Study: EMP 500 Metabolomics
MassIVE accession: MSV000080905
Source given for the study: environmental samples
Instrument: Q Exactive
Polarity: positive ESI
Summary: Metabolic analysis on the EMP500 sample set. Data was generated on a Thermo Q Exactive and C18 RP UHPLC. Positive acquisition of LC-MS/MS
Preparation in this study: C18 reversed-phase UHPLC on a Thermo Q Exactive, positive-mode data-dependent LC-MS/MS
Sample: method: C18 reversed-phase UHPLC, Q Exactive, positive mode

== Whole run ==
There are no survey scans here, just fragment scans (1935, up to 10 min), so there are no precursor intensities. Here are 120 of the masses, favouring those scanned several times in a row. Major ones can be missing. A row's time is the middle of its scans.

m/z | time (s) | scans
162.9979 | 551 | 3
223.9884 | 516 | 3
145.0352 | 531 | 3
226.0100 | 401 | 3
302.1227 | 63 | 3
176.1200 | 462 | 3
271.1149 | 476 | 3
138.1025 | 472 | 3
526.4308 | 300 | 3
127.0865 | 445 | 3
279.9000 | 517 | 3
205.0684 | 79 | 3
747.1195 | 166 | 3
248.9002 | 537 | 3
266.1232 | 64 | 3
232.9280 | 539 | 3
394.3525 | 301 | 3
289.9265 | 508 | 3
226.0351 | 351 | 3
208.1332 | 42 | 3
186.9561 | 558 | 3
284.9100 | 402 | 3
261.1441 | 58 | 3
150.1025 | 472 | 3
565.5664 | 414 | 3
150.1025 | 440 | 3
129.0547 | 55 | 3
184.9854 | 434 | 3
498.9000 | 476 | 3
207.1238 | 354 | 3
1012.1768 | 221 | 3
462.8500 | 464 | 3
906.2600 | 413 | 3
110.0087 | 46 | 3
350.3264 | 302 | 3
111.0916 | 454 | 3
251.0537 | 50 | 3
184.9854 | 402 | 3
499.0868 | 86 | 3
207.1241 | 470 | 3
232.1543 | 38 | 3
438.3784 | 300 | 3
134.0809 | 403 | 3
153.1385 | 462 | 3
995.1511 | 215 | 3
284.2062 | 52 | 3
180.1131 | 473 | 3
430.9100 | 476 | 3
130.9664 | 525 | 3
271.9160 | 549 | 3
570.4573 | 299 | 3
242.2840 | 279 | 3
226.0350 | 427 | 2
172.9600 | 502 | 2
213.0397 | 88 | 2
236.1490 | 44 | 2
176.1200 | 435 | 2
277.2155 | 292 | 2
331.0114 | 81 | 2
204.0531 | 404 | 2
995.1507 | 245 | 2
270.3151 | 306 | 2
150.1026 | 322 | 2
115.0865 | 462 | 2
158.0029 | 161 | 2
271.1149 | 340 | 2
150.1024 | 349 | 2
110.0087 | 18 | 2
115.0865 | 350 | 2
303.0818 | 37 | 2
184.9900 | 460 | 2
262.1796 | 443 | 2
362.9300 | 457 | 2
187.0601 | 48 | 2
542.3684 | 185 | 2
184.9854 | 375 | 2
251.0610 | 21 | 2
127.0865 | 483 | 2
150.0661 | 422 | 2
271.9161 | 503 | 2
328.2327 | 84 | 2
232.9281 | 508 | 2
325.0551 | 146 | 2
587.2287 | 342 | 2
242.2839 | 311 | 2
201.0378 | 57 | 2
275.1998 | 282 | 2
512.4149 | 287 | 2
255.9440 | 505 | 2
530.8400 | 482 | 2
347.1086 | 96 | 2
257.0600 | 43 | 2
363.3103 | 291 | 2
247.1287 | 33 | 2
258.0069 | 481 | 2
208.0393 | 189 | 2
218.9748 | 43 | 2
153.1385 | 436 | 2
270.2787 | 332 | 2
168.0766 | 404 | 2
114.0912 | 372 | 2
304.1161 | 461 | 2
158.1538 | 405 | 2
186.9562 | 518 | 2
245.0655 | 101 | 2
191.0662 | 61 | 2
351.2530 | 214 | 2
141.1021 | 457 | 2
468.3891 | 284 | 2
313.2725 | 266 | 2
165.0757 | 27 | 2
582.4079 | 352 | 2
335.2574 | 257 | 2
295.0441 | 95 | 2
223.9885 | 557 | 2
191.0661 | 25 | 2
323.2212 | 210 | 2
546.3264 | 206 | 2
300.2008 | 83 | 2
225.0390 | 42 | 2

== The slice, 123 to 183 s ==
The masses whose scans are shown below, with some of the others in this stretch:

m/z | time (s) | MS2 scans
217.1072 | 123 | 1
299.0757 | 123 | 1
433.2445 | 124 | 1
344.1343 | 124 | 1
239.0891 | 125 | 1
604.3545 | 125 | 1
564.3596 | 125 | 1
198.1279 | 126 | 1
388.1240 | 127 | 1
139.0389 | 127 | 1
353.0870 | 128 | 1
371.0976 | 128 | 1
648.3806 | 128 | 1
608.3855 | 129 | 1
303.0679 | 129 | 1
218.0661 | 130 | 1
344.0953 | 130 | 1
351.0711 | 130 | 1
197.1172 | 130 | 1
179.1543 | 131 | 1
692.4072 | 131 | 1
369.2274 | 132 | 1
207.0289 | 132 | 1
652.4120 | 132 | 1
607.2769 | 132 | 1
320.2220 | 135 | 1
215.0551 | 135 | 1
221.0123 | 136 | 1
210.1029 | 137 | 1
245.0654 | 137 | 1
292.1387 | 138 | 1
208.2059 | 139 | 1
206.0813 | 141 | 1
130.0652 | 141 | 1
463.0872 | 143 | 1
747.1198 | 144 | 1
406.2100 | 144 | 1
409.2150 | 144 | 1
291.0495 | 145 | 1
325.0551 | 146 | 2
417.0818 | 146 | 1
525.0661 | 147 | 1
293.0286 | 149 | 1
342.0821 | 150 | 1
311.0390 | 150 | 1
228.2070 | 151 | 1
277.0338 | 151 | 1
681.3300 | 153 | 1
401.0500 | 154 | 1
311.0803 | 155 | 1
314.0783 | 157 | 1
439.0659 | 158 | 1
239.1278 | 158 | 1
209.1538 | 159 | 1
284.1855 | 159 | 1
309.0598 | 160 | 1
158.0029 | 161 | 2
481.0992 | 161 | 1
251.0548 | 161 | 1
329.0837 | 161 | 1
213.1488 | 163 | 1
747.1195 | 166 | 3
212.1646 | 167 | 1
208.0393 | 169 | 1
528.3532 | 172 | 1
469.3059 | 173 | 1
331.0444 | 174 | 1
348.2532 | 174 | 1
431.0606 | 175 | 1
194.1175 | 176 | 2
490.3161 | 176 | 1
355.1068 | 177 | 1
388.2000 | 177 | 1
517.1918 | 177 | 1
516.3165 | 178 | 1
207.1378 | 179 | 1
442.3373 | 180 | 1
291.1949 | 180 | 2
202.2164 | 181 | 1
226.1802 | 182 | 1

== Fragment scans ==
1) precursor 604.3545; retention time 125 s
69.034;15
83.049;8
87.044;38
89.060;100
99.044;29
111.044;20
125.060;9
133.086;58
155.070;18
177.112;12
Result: C26H54NO14+; most likely C26H50O14 as [M+NH4]+. No structure assigned. (p = 0.95)

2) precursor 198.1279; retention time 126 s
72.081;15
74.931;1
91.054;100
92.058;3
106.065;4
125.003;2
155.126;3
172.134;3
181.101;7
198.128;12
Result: Ion formula C14H16N+; adduct and structure open. (p = 1.00)

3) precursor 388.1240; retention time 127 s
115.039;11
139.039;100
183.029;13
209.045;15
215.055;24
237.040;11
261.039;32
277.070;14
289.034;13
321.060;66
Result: Assigned product ions: 321.060 C15H13O8+, 277.070 C14H13O6+, 261.039 C13H9O6+, 215.055 C9H11O6+, 209.045 C10H9O5+, 139.039 C7H7O3+. C16H22NO10+; most likely C16H18O10 as [M+NH4]+. No structure assigned. (p = 0.96).
Structure candidates for C16H18O10 [M+NH4]+, most likely first: COC(=O)C1=C(O)C(C(=O)OC)C2C(C(=O)OC)=C(O)C(C(=O)OC)C12: 0.22 | something else: 0.78

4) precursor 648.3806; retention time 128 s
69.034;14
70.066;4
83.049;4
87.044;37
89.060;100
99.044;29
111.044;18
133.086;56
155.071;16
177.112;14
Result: C28H58NO15+; most likely C28H54O15 as [M+NH4]+. No structure assigned. (p = 0.94).
Structure candidates for C28H54O15 [M+NH4]+, most likely first: OCCOCCOCCOCCOCCOCCOC1COC2C(OCCOCCOCCOCCOCCO)COC12 (in silico): 0.14 | something else: 0.86

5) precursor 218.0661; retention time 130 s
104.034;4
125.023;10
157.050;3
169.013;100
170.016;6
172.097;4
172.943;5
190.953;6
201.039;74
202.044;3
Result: C8H12NO6+; most likely C8H8O6 as [M+NH4]+. No structure assigned. (p = 0.95)

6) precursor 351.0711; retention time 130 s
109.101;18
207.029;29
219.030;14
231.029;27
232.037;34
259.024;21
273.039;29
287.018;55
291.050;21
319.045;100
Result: C16H15O9+; most likely C16H14O9 as [M+H]+. No structure assigned. (p = 0.97)

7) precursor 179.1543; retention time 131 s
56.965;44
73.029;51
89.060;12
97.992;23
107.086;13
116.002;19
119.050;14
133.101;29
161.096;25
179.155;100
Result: Tentative composition C11H19N2+. Possibly formed in the source.

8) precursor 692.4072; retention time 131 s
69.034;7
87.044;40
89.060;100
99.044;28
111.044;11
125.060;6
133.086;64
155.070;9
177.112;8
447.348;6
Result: Fragments: 133.086 C6H13O3+, 99.044 C5H7O2+, 89.060 C4H9O2+, 87.044 C4H7O2+. C30H62NO16+; most likely C30H58O16 as [M+NH4]+. No structure assigned. (p = 0.94)

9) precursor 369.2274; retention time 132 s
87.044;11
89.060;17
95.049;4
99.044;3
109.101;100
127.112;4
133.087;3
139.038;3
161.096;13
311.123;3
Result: Tentative composition C20H33O6+. (p = 0.51).
Structure candidates for C20H32O6 [M+H]+, most likely first: C=C(C)C(=O)OC(C)OCC1CCC(COC(C)OC(=O)C(=C)C)CC1: 0.34 | something else: 0.66

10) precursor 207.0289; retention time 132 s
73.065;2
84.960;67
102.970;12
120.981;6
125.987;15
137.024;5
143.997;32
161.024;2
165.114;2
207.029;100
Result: Likely calcium adduct ion: CaC4H11N2O5+. (p = 0.74)

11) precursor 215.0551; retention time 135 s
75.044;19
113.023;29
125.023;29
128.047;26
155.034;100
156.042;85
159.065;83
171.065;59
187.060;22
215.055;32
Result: C9H11O6+; most likely C9H10O6 as [M+H]+. No structure assigned. (p = 0.94)

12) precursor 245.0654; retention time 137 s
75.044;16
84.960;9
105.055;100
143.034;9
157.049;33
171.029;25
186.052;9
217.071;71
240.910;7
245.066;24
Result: Ion formula C10H13O7+; adduct and structure open. (p = 0.94)

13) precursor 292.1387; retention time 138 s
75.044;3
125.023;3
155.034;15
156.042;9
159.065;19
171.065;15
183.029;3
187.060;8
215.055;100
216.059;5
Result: C12H22NO7+; most likely C12H18O7 as [M+NH4]+. No structure assigned. (p = 0.97)

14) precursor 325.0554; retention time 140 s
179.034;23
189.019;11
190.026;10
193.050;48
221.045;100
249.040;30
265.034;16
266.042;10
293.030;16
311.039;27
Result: Mass differences fit CH4O to 293.030, C2H4O2 to 265.034. Fragment formulas: 311.039 C13H11O9+, 249.040 C12H9O6+, 221.045 C11H9O5+, 193.050 C10H9O4+. C14H13O9+; most likely C14H12O9 as [M+H]+. No structure assigned. (p = 0.89)

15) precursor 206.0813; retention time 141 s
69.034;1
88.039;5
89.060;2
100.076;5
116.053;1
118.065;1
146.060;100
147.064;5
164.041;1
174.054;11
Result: C11H12NO3+; most likely C11H11NO3 as [M+H]+. No structure assigned. (p = 0.97).
Structure candidates for C11H11NO3 [M+H]+, most likely first: Methyl oxindole-3-acetate, COC(=O)CC1C(=O)Nc2ccccc21: 0.40 | something else: 0.60

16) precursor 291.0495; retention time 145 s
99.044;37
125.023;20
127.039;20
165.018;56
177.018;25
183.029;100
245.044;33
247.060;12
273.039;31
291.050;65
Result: Ion formula C14H11O7+; adduct and structure open. (p = 0.99)

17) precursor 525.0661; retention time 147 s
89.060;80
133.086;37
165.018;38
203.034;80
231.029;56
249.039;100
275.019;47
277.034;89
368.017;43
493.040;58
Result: Fragment formulas: 277.034 C13H9O7+, 249.039 C12H9O6+. Ion formula C25H17O13+; adduct and structure open. (p = 0.90)

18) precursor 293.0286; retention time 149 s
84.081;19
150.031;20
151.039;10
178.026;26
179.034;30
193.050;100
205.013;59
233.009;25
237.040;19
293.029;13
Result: Formula only (level 4): ion C13H9O8+; adduct uncertain.

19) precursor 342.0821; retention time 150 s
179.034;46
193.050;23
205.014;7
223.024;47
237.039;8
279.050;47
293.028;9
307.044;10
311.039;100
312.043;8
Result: Elutes with scan 14, and together they fit one molecule, C14H12O9, as [M+H]+ there and [M+NH4]+ here. The ion is then C14H16NO9+.

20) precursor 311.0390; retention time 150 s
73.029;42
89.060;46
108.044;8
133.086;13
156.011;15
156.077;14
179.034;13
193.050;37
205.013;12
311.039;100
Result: Ion formula C13H11O9+; adduct and structure open. This scan alone may not settle the call.

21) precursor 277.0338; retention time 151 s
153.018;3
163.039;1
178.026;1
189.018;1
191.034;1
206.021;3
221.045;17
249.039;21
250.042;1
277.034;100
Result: Tentative composition C13H9O7+. (p = 0.81)

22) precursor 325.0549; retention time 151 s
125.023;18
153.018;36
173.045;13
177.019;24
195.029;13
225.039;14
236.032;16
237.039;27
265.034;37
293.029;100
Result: Ion formula C14H13O9+; adduct and structure open. (p = 0.99)

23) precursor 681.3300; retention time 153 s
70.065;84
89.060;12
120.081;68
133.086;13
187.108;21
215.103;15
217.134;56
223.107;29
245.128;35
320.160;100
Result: By mass alone: 120.081 C8H10N+, 89.060 C4H9O2+, 70.065 C4H8N+. Possible markers: 120.081 (phenylalanine immonium), 70.065 (proline immonium).

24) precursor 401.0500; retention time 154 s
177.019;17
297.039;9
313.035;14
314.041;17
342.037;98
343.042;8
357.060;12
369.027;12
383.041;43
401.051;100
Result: Peaks explained: 383.041 C19H11O9+, 357.060 C18H13O8+, 313.035 C16H9O7+, 297.039 C16H9O6+, 177.019 C9H5O4+. C19H13O10+; most likely C19H12O10 as [M+H]+. No structure assigned. (p = 0.91).
Structure candidates for C19H12O10 [M+H]+, most likely first: Kynapcin-28, COC(=O)c1oc2cc(O)c(O)cc2c1-c1c(C(=O)O)oc2cc(O)c(O)cc12: 0.21 | something else: 0.79

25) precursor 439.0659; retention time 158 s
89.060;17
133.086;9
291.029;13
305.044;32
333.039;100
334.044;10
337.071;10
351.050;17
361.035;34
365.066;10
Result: Peaks explained: 365.066 C20H13O7+, 351.050 C19H11O7+. C22H15O10+; most likely C22H14O10 as [M+H]+. No structure assigned. (p = 0.95)

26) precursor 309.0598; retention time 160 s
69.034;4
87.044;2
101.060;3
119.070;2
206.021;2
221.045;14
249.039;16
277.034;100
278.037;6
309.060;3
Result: C14H13O8+; most likely C14H12O8 as [M+H]+. No structure assigned. (p = 0.99)

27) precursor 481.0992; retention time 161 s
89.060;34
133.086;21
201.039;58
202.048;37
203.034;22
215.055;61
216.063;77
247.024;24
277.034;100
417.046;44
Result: Tentative composition C21H21O13+. This scan alone may not settle the call. (p = 0.65)

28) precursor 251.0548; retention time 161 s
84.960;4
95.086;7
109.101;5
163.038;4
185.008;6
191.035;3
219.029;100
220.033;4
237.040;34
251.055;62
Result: C12H11O6+; most likely C12H10O6 as [M+H]+. No structure assigned. (p = 0.87)

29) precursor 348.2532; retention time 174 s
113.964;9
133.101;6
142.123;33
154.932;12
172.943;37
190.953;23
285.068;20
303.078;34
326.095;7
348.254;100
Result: Tentative composition C21H34NO3+.

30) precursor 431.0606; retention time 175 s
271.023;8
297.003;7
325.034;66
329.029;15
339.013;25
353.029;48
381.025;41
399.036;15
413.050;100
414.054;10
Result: Fragment formulas: 413.050 C20H13O10+, 399.036 C19H11O10+, 329.029 C16H9O8+, 325.034 C17H9O7+. Ion formula C20H15O11+; adduct and structure open. (p = 0.97)

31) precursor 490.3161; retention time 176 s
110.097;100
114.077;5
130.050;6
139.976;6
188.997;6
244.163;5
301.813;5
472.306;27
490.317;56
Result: Mass differences fit H2O to 472.306. Tentative composition C28H44NO6+. (p = 0.51)

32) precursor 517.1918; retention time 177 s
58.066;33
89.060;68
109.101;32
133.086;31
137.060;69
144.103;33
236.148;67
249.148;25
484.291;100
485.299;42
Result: By mass alone: 144.103 C7H14NO2+, 109.101 C8H13+, 89.060 C4H9O2+, 58.066 C3H8N+. Possible markers: 89.060 (polyethylene glycol unit).

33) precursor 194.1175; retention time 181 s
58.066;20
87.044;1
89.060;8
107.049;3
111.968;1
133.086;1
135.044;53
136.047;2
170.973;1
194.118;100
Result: Mass differences fit C3H9N to 135.044. C11H16NO2+; most likely C11H16NO2 as [M]+. No structure assigned. (p = 0.88).
Structure candidates for C11H16NO2 [M]+, most likely first: (4-carboxyphenyl)methyl-trimethylazanium, C[N+](C)(C)Cc1ccc(C(=O)O)cc1: 0.57 | (3-carboxyphenyl)methyl-trimethylazanium, C[N+](C)(C)Cc1cccc(C(=O)O)c1: 0.06 | something else: 0.37

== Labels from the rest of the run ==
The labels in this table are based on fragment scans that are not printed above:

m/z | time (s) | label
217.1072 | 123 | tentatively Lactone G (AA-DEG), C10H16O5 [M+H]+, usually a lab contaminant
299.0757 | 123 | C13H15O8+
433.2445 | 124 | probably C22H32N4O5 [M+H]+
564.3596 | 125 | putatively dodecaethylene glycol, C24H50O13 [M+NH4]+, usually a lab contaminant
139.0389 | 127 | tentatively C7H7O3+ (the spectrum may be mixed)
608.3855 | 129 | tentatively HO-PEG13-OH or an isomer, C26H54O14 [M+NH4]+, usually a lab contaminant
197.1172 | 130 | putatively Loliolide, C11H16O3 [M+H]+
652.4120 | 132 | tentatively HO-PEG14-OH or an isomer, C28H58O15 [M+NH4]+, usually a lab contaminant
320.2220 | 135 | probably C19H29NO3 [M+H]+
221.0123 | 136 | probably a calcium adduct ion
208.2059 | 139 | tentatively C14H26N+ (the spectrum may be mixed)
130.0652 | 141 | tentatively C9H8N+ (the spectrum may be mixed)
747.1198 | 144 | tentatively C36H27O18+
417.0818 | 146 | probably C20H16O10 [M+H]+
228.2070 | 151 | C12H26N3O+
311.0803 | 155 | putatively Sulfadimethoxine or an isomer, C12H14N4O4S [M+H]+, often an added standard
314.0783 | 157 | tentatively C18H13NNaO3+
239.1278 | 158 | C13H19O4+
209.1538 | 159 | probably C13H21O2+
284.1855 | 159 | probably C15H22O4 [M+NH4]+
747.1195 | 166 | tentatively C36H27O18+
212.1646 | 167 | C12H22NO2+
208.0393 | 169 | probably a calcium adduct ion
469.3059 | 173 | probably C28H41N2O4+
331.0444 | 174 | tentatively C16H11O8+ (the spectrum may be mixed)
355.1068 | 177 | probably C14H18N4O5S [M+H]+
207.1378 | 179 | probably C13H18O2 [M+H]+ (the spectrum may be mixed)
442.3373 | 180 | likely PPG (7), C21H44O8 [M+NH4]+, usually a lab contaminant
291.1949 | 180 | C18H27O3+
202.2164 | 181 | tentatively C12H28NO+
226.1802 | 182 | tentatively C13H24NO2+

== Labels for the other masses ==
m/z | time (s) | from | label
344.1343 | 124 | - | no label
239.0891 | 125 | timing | probably [M+Na]+ of the molecule that gives 217.1072 (tentatively Lactone G (AA-DEG)), usually a lab contaminant
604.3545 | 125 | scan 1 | probably C26H50O14 [M+NH4]+, in a PEG-type series, so probably a contaminant
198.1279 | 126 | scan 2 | C14H16N+
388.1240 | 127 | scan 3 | probably C16H18O10 [M+NH4]+
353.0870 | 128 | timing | probably [M+H-H2O]+ of the molecule that gives 388.1240 (C16H18O10)
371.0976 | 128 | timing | probably [M+H]+ of the molecule that gives 388.1240 (C16H18O10)
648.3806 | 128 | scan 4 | probably C28H54O15 [M+NH4]+, in a PEG-type series, so probably a contaminant
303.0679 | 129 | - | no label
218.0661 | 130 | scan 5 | probably C8H8O6 [M+NH4]+
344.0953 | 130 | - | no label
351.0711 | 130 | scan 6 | probably C16H14O9 [M+H]+
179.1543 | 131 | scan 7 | tentatively C11H19N2+
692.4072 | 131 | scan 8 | probably C30H58O16 [M+NH4]+, in a PEG-type series, so probably a contaminant
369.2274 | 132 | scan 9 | tentatively C20H33O6+
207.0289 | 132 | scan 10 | probably a calcium adduct ion
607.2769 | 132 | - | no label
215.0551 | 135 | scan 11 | probably C9H10O6 [M+H]+
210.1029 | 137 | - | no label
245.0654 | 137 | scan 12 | C10H13O7+
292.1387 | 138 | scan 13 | probably C12H18O7 [M+NH4]+
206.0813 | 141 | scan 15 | probably C11H11NO3 [M+H]+
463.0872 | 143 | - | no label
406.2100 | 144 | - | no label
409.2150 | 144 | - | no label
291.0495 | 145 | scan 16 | C14H11O7+
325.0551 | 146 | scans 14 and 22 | probably C14H12O9 [M+H]+
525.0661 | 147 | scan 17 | C25H17O13+
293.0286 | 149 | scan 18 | C13H9O8+
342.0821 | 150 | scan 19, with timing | probably [M+NH4]+ of the molecule that gives 325.0551 (C14H12O9)
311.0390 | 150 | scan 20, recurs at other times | probably C13H11O9+ (perhaps background, or a peak's tail)
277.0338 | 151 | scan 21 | tentatively C13H9O7+
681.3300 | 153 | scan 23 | no label
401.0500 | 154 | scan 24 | probably C19H12O10 [M+H]+
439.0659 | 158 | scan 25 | probably C22H14O10 [M+H]+
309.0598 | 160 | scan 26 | probably C14H12O8 [M+H]+
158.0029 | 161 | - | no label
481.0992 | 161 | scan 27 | tentatively C21H21O13+
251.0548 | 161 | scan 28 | probably C12H10O6 [M+H]+
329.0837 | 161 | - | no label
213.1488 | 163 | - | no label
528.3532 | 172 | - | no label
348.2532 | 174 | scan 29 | tentatively C21H34NO3+
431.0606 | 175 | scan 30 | C20H15O11+
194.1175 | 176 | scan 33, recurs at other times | probably C11H16NO2 [M]+ (perhaps background, or a peak's tail)
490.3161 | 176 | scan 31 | tentatively C28H44NO6+
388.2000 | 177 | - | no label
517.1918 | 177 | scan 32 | no label
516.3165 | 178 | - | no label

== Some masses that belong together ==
- At 123 s, 2 masses probably come from one molecule, tentatively Lactone G (AA-DEG) (C10H16O5), usually a lab contaminant: 217.1072 [M+H]+ and 239.0891 [M+Na]+.
- At 127 s, 3 masses probably come from one molecule, C16H18O10: 388.1240 [M+NH4]+, 371.0976 [M+H]+ and 353.0870 [M+H-H2O]+.
- At 146 s, 2 masses probably come from one molecule, C14H12O9: 325.0551 [M+H]+ and 342.0821 [M+NH4]+.